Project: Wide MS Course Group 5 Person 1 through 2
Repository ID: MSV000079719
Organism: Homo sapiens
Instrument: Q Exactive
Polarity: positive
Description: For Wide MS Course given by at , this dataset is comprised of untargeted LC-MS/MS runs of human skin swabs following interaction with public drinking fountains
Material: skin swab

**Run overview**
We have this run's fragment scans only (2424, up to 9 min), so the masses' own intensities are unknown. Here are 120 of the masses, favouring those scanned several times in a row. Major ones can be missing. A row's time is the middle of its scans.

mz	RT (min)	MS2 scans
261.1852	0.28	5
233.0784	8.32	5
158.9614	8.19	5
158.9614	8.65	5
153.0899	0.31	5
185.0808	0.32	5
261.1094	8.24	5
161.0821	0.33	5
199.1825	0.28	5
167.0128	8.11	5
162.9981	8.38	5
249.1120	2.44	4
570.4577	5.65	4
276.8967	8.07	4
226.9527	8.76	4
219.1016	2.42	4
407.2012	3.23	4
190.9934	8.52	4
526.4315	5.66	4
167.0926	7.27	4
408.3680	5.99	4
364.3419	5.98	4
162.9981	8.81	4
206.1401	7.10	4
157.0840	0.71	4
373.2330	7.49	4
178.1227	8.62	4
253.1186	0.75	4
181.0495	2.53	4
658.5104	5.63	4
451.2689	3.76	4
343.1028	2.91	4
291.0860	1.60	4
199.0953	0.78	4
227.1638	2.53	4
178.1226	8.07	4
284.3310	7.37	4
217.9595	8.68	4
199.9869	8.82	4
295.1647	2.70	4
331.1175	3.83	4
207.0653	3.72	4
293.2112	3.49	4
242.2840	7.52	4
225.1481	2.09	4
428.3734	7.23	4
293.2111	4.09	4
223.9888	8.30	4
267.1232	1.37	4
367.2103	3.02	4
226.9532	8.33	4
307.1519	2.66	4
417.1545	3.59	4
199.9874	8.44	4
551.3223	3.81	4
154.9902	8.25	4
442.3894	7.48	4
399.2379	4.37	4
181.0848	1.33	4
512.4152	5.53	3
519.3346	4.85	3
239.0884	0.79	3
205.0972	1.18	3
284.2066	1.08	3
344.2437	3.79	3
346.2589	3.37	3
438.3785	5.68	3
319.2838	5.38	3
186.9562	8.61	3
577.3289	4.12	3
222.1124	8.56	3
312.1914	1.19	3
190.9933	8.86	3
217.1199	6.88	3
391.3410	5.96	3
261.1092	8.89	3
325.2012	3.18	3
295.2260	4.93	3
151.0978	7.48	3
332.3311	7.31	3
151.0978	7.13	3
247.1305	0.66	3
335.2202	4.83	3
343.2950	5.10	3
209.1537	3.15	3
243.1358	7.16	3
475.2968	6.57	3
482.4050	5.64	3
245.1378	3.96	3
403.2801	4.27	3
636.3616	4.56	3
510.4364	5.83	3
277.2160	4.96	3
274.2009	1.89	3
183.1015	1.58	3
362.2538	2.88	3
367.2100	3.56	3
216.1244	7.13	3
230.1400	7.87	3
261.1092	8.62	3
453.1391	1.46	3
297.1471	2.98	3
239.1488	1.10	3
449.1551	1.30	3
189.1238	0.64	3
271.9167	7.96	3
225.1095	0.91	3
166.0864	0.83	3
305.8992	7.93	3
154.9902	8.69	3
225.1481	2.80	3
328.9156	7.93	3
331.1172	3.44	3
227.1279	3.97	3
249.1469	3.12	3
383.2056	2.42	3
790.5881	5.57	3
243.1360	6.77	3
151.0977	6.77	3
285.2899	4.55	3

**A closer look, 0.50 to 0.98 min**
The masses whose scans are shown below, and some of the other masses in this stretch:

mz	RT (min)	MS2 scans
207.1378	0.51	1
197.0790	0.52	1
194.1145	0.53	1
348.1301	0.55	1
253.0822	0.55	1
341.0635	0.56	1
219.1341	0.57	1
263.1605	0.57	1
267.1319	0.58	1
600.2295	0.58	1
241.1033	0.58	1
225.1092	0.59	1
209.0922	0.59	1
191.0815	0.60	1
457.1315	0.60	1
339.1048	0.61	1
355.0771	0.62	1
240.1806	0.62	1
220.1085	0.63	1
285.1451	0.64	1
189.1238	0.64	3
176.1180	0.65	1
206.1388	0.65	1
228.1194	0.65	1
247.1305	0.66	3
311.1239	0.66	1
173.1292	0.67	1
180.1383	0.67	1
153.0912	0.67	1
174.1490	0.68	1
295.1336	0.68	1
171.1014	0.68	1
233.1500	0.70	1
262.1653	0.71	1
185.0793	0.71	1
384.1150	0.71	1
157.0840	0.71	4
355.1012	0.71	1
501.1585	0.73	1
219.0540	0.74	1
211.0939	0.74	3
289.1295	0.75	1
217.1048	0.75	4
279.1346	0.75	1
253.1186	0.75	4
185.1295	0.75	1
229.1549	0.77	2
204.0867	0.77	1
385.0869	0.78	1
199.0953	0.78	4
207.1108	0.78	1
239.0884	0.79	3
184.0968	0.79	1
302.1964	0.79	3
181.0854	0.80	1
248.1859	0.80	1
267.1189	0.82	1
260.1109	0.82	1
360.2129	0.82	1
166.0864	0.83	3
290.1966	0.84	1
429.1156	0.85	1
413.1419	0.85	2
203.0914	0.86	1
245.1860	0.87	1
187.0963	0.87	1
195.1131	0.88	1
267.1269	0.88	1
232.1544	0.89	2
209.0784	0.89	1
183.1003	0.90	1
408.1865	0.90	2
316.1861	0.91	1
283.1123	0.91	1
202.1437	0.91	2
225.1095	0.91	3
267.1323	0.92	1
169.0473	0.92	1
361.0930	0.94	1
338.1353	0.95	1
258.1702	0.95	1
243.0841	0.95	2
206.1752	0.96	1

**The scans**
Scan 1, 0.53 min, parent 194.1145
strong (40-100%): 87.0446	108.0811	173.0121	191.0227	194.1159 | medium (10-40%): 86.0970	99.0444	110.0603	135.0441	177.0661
Low-mass fragments fit 99.0444 C5H7O2+, 87.0446 C4H7O2+, 86.0970 C5H12N+. No formula scored well. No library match.

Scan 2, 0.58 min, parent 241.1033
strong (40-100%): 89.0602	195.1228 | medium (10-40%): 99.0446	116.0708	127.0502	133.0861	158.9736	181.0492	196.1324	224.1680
Low-mass fragments fit 133.0861 C6H13O3+, 99.0446 C5H7O2+, 89.0602 C4H9O2+. Possible markers: 133.0861 (polyethylene glycol unit), 89.0602 (polyethylene glycol unit). No formula scored well. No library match.

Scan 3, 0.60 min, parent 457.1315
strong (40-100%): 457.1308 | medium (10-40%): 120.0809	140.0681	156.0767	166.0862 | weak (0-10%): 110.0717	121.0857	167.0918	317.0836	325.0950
Low-mass fragments fit 156.0767 C6H10N3O2+, 120.0809 C8H10N+. Possible markers: 120.0809 (phenylalanine immonium). No formula scored well. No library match.

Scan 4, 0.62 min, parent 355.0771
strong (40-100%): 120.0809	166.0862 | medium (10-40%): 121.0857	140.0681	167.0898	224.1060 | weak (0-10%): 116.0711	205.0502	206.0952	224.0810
Low-mass fragments fit 120.0809 C8H10N+, 116.0711 C5H10NO2+. Possible markers: 120.0809 (phenylalanine immonium). No formula scored well. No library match.

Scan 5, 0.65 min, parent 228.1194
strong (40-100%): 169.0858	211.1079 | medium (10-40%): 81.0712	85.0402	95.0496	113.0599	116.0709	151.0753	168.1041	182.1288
Low-mass fragments fit 116.0709 C5H10NO2+. No formula scored well. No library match.

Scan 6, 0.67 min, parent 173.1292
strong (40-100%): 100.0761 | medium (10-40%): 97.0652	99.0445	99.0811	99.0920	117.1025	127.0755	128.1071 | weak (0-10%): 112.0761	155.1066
Likely formula C8H16N2O2 ([M+H]+, ion C8H17N2O2+). Estimated probability 0.80. Class: Carboxylic acids and derivatives.
Assigned peaks:
97.0652 = C6H9O+ loss of C2H8N2O
99.0445 = C5H7O2+ loss of C3H10N2
99.0811 = C6H11O+ loss of C2H6N2O
99.0920 = C5H11N2+ loss of C3H6O2
100.0761 = C5H10NO+ loss of C3H7NO
112.0761 = C6H10NO+ loss of C2H7NO
117.1025 = C5H13N2O+ loss of C3H4O
127.0755 = C7H11O2+ loss of CH6N2
128.1071 = C7H14NO+ loss of CH3NO

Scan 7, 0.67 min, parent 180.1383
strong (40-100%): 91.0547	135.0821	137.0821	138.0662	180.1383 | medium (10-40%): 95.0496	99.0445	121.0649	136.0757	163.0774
Best ion formula, uncertain: C11H18NO+.

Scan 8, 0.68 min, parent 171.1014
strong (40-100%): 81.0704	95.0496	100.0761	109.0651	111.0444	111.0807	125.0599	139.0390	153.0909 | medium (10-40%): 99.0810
Precursor loses H2O to 153.0909, C2H6O to 125.0599, C2H4O2 to 111.0807. Low-mass fragments fit 125.0599 C7H9O2+, 111.0807 C7H11O+, 111.0444 C6H7O2+, 109.0651 C7H9O+, 100.0761 C5H10NO+, 99.0810 C6H11O+, 95.0496 C6H7O+, 81.0704 C6H9+. No formula scored well. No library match.

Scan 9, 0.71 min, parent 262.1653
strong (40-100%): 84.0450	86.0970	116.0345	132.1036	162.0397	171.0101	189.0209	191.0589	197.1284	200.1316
Low-mass fragments fit 116.0345 C4H6NO3+, 86.0970 C5H12N+, 84.0450 C4H6NO+. Possible markers: 86.0970 (leucine or isoleucine immonium), 84.0450 (glutamate or glutamine fragment). No formula scored well. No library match.

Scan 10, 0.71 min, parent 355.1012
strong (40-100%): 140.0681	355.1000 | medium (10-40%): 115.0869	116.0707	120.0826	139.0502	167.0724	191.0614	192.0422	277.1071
Low-mass fragments fit 139.0502 C6H7N2O2+, 116.0707 C5H10NO2+, 115.0869 C5H11N2O+. No formula scored well. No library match.

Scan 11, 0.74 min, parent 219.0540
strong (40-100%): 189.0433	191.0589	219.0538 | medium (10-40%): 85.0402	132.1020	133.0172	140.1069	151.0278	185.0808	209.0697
Precursor loses CO to 191.0589, CH2O to 189.0433. Low-mass fragments fit 85.0402 C3H5N2O+. No formula scored well. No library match.

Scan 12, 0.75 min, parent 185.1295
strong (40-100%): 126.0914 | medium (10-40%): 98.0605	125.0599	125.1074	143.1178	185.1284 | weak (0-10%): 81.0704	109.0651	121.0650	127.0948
Likely formula C9H16N2O2 ([M+H]+, ion C9H17N2O2+). Estimated probability 0.82.
Assigned peaks:
81.0704 = C6H9+
98.0605 = C5H8NO+ loss of C4H9NO
109.0651 = C7H9O+ loss of C2H8N2O
121.0650 = C8H9O+
125.0599 = C7H9O2+ loss of C2H8N2
125.1074 = C7H13N2+ loss of C2H4O2
126.0914 = C7H12NO+ loss of C2H5NO
143.1178 = C7H15N2O+ loss of C2H2O
185.1284 = C9H17N2O2+ (precursor)
Ranked candidates for C9H16N2O2 [M+H]+:
N-[3-(2-oxopyrrolidin-1-yl)propyl]acetamide, CC(=O)NCCCN1CCCC1=O, p=0.47
not listed, p=0.53

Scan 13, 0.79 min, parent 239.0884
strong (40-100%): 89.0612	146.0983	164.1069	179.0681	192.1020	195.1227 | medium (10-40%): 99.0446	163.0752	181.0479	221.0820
Precursor loses C2H4O2 to 179.0681. Low-mass fragments fit 99.0446 C5H7O2+. No formula scored well. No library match.

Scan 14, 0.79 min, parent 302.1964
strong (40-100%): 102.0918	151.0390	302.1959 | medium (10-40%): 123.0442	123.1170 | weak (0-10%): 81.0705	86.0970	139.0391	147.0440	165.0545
[M+H]+ of C15H27NO5, probably CC1(C)CC(OC(=O)CCC(=O)O)CC(C)(C)N1CCO. Estimated probability 0.70.
Assigned peaks:
81.0705 = C6H9+
86.0970 = C5H12N+
102.0918 = C5H12NO+
123.0442 = C7H7O2+
123.1170 = C9H15+
139.0391 = C7H7O3+
147.0440 = C9H7O2+
151.0390 = C8H7O3+
165.0545 = C9H9O3+
302.1959 = C15H28NO5+ (precursor)
Ranked candidates for C15H27NO5 [M+H]+:
CC1(C)CC(OC(=O)CCC(=O)O)CC(C)(C)N1CCO, p=0.70
not listed, p=0.30

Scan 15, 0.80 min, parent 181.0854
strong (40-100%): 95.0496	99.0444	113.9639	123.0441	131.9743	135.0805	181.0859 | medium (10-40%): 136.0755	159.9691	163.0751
Best ion formula, uncertain: C10H13O3+. Estimated probability 0.67.
Assigned peaks:
95.0496 = C6H7O+ loss of C4H6O2
99.0444 = C5H7O2+ loss of C5H6O
123.0441 = C7H7O2+ loss of C3H6O
135.0805 = C9H11O+ loss of CH2O2
163.0751 = C10H11O2+ loss of H2O
181.0859 = C10H13O3+ (precursor)

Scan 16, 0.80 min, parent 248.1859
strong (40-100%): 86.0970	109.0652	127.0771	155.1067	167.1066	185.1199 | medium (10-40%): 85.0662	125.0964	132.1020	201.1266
Best ion formula, uncertain: C12H26NO4+.

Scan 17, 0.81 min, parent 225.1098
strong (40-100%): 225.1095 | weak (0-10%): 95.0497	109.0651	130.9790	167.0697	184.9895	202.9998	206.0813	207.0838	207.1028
Best ion formula, uncertain: C10H18NaO4+. This scan alone may not settle the call.

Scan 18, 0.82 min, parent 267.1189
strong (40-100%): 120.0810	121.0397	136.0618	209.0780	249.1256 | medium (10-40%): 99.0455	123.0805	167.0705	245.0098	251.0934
Low-mass fragments fit 136.0618 C5H6N5+. Possible markers: 136.0618 (protonated adenine). No formula scored well. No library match.

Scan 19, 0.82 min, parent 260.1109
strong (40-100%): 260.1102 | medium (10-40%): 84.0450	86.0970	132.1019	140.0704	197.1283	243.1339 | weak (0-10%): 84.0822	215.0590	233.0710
Low-mass fragments fit 132.1019 C6H14NO2+, 86.0970 C5H12N+, 84.0450 C4H6NO+. Possible markers: 86.0970 (leucine or isoleucine immonium), 84.0450 (glutamate or glutamine fragment). No formula scored well. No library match.

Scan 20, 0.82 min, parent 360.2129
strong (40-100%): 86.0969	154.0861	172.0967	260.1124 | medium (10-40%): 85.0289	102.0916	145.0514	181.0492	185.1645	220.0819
Candidate ion formulas, none certain: C16H30N3O6+, score 0.78. Top candidate: [M+H]+ of C16H29N3O6. If C16H30N3O6+: assigned ions: 260.1124 C11H18NO6+, 220.0819 C8H14NO6+, 185.1645 C10H21N2O+, 181.0492 C9H9O4+, 172.0967 C8H14NO3+, 154.0861 C8H12NO2+, 102.0916 C5H12NO+, 86.0969 C5H12N+, 85.0289 C4H5O2+. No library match.

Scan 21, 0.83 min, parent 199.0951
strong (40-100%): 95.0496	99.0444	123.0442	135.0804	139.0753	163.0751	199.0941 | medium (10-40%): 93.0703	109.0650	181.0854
Precursor loses H2O to 181.0854, 2 H2O to 163.0751, C2H4O2 to 139.0753, CH2O2 + H2O to 135.0804. Low-mass fragments fit 135.0804 C9H11O+, 123.0442 C7H7O2+, 109.0650 C7H9O+, 99.0444 C5H7O2+, 95.0496 C6H7O+, 93.0703 C7H9+. No formula scored well. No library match.

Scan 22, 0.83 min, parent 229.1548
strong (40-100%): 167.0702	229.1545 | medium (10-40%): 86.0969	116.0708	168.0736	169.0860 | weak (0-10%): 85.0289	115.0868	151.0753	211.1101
Likely formula C11H20N2O3 ([M+H]+, ion C11H21N2O3+). Some main peaks are unassigned, so the spectrum may be mixed.

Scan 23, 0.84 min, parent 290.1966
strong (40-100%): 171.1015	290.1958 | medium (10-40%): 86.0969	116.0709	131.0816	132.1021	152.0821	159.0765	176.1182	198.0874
Best ion formula, uncertain: C14H28NO5+. The call may need more than this one scan. Estimated probability 0.74.
Assigned peaks:
171.1015 = C9H15O3+
290.1958 = C14H28NO5+ (precursor)

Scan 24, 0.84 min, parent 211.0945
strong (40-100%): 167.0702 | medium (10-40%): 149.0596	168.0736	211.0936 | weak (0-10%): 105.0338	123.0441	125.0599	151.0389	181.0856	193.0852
Best ion formula, uncertain: C9H16NaO4+. The call may need more than this one scan.

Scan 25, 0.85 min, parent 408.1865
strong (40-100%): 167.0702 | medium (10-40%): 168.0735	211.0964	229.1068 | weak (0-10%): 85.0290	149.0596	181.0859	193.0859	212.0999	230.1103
[M+NH4]+ of C17H26O10; a weak lead is COc1cc(CC(O)CO)cc(OC)c1OC1OC(CO)C(O)C(O)C1O or something close to it. Estimated probability 0.53.
Assigned peaks:
167.0702 = C9H11O3+
193.0859 = C11H13O3+
211.0964 = C11H15O4+
229.1068 = C11H17O5+

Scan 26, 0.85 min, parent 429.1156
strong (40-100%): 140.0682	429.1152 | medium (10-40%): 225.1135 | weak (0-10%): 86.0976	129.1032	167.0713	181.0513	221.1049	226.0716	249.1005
Elutes with scan 25, and the two masses fit one molecule, C17H26O10, as [M+NH4]+ there and [M+K]+ here. That would make the ion C17H26KO10+.

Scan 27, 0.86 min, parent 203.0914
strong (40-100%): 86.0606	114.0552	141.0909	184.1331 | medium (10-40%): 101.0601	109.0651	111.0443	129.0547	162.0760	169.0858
Composition C9H15O5+; not identified further.

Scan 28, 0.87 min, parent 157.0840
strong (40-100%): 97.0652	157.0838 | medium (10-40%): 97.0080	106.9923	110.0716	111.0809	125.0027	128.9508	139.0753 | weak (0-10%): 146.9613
Best ion formula, uncertain: C6H14NaO3+. The call may need more than this one scan.

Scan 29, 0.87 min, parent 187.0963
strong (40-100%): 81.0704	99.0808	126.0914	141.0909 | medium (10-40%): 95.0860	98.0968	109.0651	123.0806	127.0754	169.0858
Likely formula C9H14O4 ([M+H]+, ion C9H15O4+). Estimated probability 0.75.
Assigned peaks:
81.0704 = C6H9+
95.0860 = C7H11+ loss of C2H4O4
99.0808 = C6H11O+ loss of C3H4O3
109.0651 = C7H9O+ loss of C2H6O3
127.0754 = C7H11O2+ loss of C2H4O2
141.0909 = C8H13O2+ loss of CH2O2
169.0858 = C9H13O3+ loss of H2O

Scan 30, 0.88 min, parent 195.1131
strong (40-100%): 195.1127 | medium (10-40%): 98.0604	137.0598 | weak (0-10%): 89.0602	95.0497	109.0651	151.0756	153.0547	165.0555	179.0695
Best ion formula, uncertain: C10H15N2O2+. This scan alone may not settle the call. Estimated probability 0.86.
Assigned peaks:
95.0497 = C6H7O+
98.0604 = C5H8NO+ loss of C5H7NO
109.0651 = C7H9O+ loss of C3H6N2O
137.0598 = C8H9O2+ loss of C2H6N2
151.0756 = C9H11O2+ loss of CH4N2
195.1127 = C10H15N2O2+ (precursor)

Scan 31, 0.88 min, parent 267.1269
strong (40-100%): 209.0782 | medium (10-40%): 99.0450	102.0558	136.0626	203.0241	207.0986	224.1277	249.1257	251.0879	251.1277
No formula scored well. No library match.

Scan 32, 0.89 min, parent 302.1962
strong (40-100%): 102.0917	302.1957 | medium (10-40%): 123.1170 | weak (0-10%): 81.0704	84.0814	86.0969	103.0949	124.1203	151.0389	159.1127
[M+H]+ of C15H27NO5, probably CC1(C)CC(OC(=O)CCC(=O)O)CC(C)(C)N1CCO. Estimated probability 0.71.
Assigned peaks:
81.0704 = C6H9+
102.0917 = C5H12NO+
123.1170 = C9H15+
151.0389 = C8H7O3+
302.1957 = C15H28NO5+ (precursor)
Ranked candidates for C15H27NO5 [M+H]+:
CC1(C)CC(OC(=O)CCC(=O)O)CC(C)(C)N1CCO, p=0.71
not listed, p=0.29

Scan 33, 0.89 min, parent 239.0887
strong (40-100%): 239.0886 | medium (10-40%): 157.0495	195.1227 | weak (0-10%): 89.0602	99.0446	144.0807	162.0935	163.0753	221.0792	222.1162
Precursor loses H2O to 221.0792. Low-mass fragments fit 144.0807 C10H10N+, 99.0446 C5H7O2+, 89.0602 C4H9O2+. Possible markers: 89.0602 (polyethylene glycol unit). No formula scored well. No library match.

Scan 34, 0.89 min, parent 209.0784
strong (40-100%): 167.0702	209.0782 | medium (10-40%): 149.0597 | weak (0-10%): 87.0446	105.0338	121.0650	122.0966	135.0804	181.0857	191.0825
Likely formula C9H14O4 ([M+Na]+, ion C9H14NaO4+). Another ion of the same compound would help confirm this. Estimated probability 0.84.
Assigned peaks:
105.0338 = C7H5O+
121.0650 = C8H9O+
135.0804 = C9H11O+
149.0597 = C9H9O2+
167.0702 = C9H11O3+
209.0782 = C9H14NaO4+ (precursor)

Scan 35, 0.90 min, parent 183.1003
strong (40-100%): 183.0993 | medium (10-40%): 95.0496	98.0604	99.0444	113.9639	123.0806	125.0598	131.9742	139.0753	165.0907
Precursor loses H2O to 165.0907. Low-mass fragments fit 125.0598 C7H9O2+, 99.0444 C5H7O2+, 95.0496 C6H7O+. No formula scored well. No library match.

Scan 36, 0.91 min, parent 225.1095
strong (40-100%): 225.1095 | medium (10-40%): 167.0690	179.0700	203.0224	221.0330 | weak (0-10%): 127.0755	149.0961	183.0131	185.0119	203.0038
Likely formula C10H18O4 ([M+Na]+, ion C10H18NaO4+).

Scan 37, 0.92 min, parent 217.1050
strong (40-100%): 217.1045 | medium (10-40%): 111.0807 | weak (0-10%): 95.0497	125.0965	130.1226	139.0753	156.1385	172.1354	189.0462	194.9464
No formula scored well. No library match.

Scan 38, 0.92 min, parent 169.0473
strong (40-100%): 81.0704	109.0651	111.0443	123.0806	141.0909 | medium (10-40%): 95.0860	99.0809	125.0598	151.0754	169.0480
Best ion formula, uncertain: C6H10NaO4+. The call may need more than this one scan. Some main peaks are unassigned, so the spectrum may be mixed.

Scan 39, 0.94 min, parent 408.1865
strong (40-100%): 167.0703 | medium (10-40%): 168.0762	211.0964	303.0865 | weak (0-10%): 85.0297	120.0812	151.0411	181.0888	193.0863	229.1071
[M+NH4]+ of C17H26O10; a weak lead is COc1cc(CC(O)CO)cc(OC)c1OC1OC(CO)C(O)C(O)C1O or something close to it. Estimated probability 0.51.
Assigned peaks:
167.0703 = C9H11O3+
193.0863 = C11H13O3+
211.0964 = C11H15O4+
229.1071 = C11H17O5+

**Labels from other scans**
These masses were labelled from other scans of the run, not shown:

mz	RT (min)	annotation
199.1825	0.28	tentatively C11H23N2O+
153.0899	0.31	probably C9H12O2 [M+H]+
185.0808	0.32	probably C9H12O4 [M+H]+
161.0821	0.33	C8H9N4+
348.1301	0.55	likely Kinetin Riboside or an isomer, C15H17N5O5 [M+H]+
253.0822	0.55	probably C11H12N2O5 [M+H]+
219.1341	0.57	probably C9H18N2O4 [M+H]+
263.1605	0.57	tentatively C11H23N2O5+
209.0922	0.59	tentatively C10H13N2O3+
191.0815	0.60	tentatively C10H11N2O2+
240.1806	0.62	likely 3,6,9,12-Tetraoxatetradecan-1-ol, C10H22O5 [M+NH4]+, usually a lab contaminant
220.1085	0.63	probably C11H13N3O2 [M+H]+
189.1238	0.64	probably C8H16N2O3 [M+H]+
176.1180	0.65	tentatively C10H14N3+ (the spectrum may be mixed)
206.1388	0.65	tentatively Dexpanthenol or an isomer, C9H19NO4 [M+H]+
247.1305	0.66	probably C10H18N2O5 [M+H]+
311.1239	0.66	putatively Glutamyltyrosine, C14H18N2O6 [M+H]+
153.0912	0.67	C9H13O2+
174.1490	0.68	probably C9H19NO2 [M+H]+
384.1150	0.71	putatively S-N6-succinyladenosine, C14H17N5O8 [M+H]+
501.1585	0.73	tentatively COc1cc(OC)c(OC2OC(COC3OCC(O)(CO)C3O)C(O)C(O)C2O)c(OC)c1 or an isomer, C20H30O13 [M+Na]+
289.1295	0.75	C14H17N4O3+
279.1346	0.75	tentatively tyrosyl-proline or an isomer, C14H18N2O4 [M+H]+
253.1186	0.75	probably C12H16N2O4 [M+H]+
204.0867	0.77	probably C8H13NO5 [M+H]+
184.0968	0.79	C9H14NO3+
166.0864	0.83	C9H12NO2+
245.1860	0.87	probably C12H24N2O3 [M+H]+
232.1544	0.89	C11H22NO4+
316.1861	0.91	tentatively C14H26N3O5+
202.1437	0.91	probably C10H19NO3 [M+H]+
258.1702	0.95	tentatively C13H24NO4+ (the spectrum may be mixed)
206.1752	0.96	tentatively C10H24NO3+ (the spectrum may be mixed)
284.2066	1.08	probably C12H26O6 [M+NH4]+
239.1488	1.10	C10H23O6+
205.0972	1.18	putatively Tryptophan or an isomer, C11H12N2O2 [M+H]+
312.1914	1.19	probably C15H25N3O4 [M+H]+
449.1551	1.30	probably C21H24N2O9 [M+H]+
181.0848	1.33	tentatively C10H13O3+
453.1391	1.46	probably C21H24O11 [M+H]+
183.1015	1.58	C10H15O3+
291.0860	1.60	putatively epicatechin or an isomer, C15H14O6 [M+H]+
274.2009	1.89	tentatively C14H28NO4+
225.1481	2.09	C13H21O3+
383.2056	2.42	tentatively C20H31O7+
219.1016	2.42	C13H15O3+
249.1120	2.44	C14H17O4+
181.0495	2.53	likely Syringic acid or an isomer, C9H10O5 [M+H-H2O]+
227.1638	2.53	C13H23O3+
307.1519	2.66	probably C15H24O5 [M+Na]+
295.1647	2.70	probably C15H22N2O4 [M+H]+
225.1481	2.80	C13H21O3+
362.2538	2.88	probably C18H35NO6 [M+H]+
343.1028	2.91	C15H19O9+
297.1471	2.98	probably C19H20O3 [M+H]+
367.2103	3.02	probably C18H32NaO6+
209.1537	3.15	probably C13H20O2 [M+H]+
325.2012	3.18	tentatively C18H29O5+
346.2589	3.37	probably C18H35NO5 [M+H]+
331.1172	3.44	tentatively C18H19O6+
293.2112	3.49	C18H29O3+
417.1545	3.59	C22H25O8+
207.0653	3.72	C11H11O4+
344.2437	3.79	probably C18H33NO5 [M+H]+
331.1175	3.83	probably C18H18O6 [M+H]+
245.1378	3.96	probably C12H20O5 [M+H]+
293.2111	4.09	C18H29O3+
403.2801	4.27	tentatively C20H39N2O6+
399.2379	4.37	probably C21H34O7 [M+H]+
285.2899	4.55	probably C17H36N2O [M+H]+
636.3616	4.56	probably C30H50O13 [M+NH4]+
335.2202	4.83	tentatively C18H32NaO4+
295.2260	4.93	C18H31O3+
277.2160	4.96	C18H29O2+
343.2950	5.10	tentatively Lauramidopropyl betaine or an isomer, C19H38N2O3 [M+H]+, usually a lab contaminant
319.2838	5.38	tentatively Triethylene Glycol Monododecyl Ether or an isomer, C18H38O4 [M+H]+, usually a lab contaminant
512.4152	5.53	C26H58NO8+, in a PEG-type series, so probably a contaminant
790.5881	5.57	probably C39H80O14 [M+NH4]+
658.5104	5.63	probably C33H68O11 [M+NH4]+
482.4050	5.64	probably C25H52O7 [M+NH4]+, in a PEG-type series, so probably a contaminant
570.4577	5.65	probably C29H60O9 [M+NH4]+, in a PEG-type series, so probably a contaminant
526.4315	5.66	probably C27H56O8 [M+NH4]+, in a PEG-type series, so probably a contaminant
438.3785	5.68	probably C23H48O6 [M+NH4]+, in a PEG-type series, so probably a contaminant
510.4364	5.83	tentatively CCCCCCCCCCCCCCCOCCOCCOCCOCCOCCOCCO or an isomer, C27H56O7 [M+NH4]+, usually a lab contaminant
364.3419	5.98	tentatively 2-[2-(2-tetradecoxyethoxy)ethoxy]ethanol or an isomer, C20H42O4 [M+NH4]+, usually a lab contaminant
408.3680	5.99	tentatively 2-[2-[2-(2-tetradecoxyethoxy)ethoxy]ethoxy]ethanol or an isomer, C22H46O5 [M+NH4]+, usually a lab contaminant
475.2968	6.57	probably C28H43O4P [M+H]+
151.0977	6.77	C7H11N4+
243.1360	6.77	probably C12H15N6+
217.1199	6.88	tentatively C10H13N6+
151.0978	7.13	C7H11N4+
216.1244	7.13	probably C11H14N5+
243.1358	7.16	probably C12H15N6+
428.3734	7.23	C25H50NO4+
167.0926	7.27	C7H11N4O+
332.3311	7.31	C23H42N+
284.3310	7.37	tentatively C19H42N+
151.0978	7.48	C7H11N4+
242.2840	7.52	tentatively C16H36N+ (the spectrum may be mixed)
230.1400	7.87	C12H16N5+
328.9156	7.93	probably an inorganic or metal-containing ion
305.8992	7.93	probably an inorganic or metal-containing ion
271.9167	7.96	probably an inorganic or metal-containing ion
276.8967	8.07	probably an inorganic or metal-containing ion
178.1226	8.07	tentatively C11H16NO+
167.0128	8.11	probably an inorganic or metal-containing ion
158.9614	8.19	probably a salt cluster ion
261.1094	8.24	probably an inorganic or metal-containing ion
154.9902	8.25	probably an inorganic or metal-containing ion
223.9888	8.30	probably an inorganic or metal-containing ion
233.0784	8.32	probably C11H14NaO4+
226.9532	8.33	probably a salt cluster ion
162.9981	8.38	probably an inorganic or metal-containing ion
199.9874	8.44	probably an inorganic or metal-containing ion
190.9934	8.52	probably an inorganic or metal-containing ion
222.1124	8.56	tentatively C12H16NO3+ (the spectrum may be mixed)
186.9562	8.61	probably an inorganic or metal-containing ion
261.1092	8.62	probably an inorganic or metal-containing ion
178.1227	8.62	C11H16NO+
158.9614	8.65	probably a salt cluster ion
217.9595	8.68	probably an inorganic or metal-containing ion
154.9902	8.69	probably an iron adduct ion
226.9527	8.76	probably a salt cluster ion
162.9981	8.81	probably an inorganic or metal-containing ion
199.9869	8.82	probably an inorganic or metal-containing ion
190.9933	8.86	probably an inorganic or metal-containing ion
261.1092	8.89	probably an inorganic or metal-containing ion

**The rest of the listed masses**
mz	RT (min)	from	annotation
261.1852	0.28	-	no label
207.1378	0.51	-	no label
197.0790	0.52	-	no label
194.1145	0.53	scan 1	no label
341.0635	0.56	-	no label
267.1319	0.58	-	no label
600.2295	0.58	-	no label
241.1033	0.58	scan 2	no label
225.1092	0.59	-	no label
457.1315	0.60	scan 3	no label
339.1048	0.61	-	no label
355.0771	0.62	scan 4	no label
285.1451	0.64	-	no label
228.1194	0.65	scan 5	no label
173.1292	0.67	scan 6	probably C8H16N2O2 [M+H]+
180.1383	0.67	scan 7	tentatively C11H18NO+
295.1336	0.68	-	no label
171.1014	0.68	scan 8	no label
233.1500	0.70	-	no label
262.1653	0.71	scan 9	no label
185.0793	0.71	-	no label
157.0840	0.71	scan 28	tentatively C6H14NaO3+
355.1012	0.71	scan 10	no label
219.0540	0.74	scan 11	no label
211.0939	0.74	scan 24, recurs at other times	tentatively C9H16NaO4+ (perhaps background, or a peak's tail)
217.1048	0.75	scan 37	no label
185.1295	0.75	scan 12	probably C9H16N2O2 [M+H]+
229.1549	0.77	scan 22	probably C11H20N2O3 [M+H]+ (the spectrum may be mixed)
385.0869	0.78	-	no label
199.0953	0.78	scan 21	no label
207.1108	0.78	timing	probably [M+Na]+ of the molecule that gives 185.1295 (C9H16N2O2)
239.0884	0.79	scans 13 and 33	no label
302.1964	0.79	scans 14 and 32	likely CC1(C)CC(OC(=O)CCC(=O)O)CC(C)(C)N1CCO, C15H27NO5 [M+H]+, usually a lab contaminant
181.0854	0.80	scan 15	tentatively C10H13O3+
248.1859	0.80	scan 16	tentatively C12H26NO4+
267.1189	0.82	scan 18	no label
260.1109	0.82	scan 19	no label
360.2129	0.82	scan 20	no label
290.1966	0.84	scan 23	tentatively C14H28NO5+
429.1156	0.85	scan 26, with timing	probably [M+K]+ of the molecule that gives 408.1865 (tentatively COc1cc(CC(O)CO)cc(OC)c1OC1OC(CO)C(O)C(O)C1O or an isomer)
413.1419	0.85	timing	probably [M+Na]+ of the molecule that gives 408.1865 (tentatively COc1cc(CC(O)CO)cc(OC)c1OC1OC(CO)C(O)C(O)C1O or an isomer)
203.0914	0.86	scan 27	probably C9H15O5+
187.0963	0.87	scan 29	probably C9H14O4 [M+H]+
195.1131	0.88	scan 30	tentatively C10H15N2O2+
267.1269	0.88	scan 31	no label
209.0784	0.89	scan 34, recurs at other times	probably C9H14O4 [M+Na]+ (perhaps background, or a peak's tail)
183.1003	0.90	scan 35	no label
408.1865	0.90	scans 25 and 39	tentatively COc1cc(CC(O)CO)cc(OC)c1OC1OC(CO)C(O)C(O)C1O or an isomer, C17H26O10 [M+NH4]+
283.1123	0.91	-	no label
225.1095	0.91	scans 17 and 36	probably C10H18O4 [M+Na]+
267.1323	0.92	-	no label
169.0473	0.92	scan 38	tentatively C6H10NaO4+ (the spectrum may be mixed)
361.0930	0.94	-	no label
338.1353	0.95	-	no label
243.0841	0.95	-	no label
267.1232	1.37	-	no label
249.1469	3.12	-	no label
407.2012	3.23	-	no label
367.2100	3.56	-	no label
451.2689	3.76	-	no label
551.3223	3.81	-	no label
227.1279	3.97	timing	probably [M+H-H2O]+ of the molecule that gives 245.1378 (C12H20O5)
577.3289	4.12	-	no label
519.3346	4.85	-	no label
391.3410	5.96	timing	probably [M+H]+ of the molecule that gives 408.3680 (C22H46O5), usually a lab contaminant
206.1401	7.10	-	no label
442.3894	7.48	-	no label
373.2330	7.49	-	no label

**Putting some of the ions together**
- At 0.75 min, 2 masses probably come from one molecule, C9H16N2O2: 185.1295 [M+H]+ and 207.1108 [M+Na]+.
- At 0.90 min, 3 masses probably come from one molecule, tentatively COc1cc(CC(O)CO)cc(OC)c1OC1OC(CO)C(O)C(O)C1O or an isomer (C17H26O10): 408.1865 [M+NH4]+, 413.1419 [M+Na]+ and 429.1156 [M+K]+.
- At 3.96 min, 2 masses probably come from one molecule, C12H20O5: 245.1378 [M+H]+ and 227.1279 [M+H-H2O]+.
- At 5.99 min, 2 masses probably come from one molecule, tentatively 2-[2-[2-(2-tetradecoxyethoxy)ethoxy]ethoxy]ethanol or an isomer (C22H46O5), usually a lab contaminant: 408.3680 [M+NH4]+ and 391.3410 [M+H]+.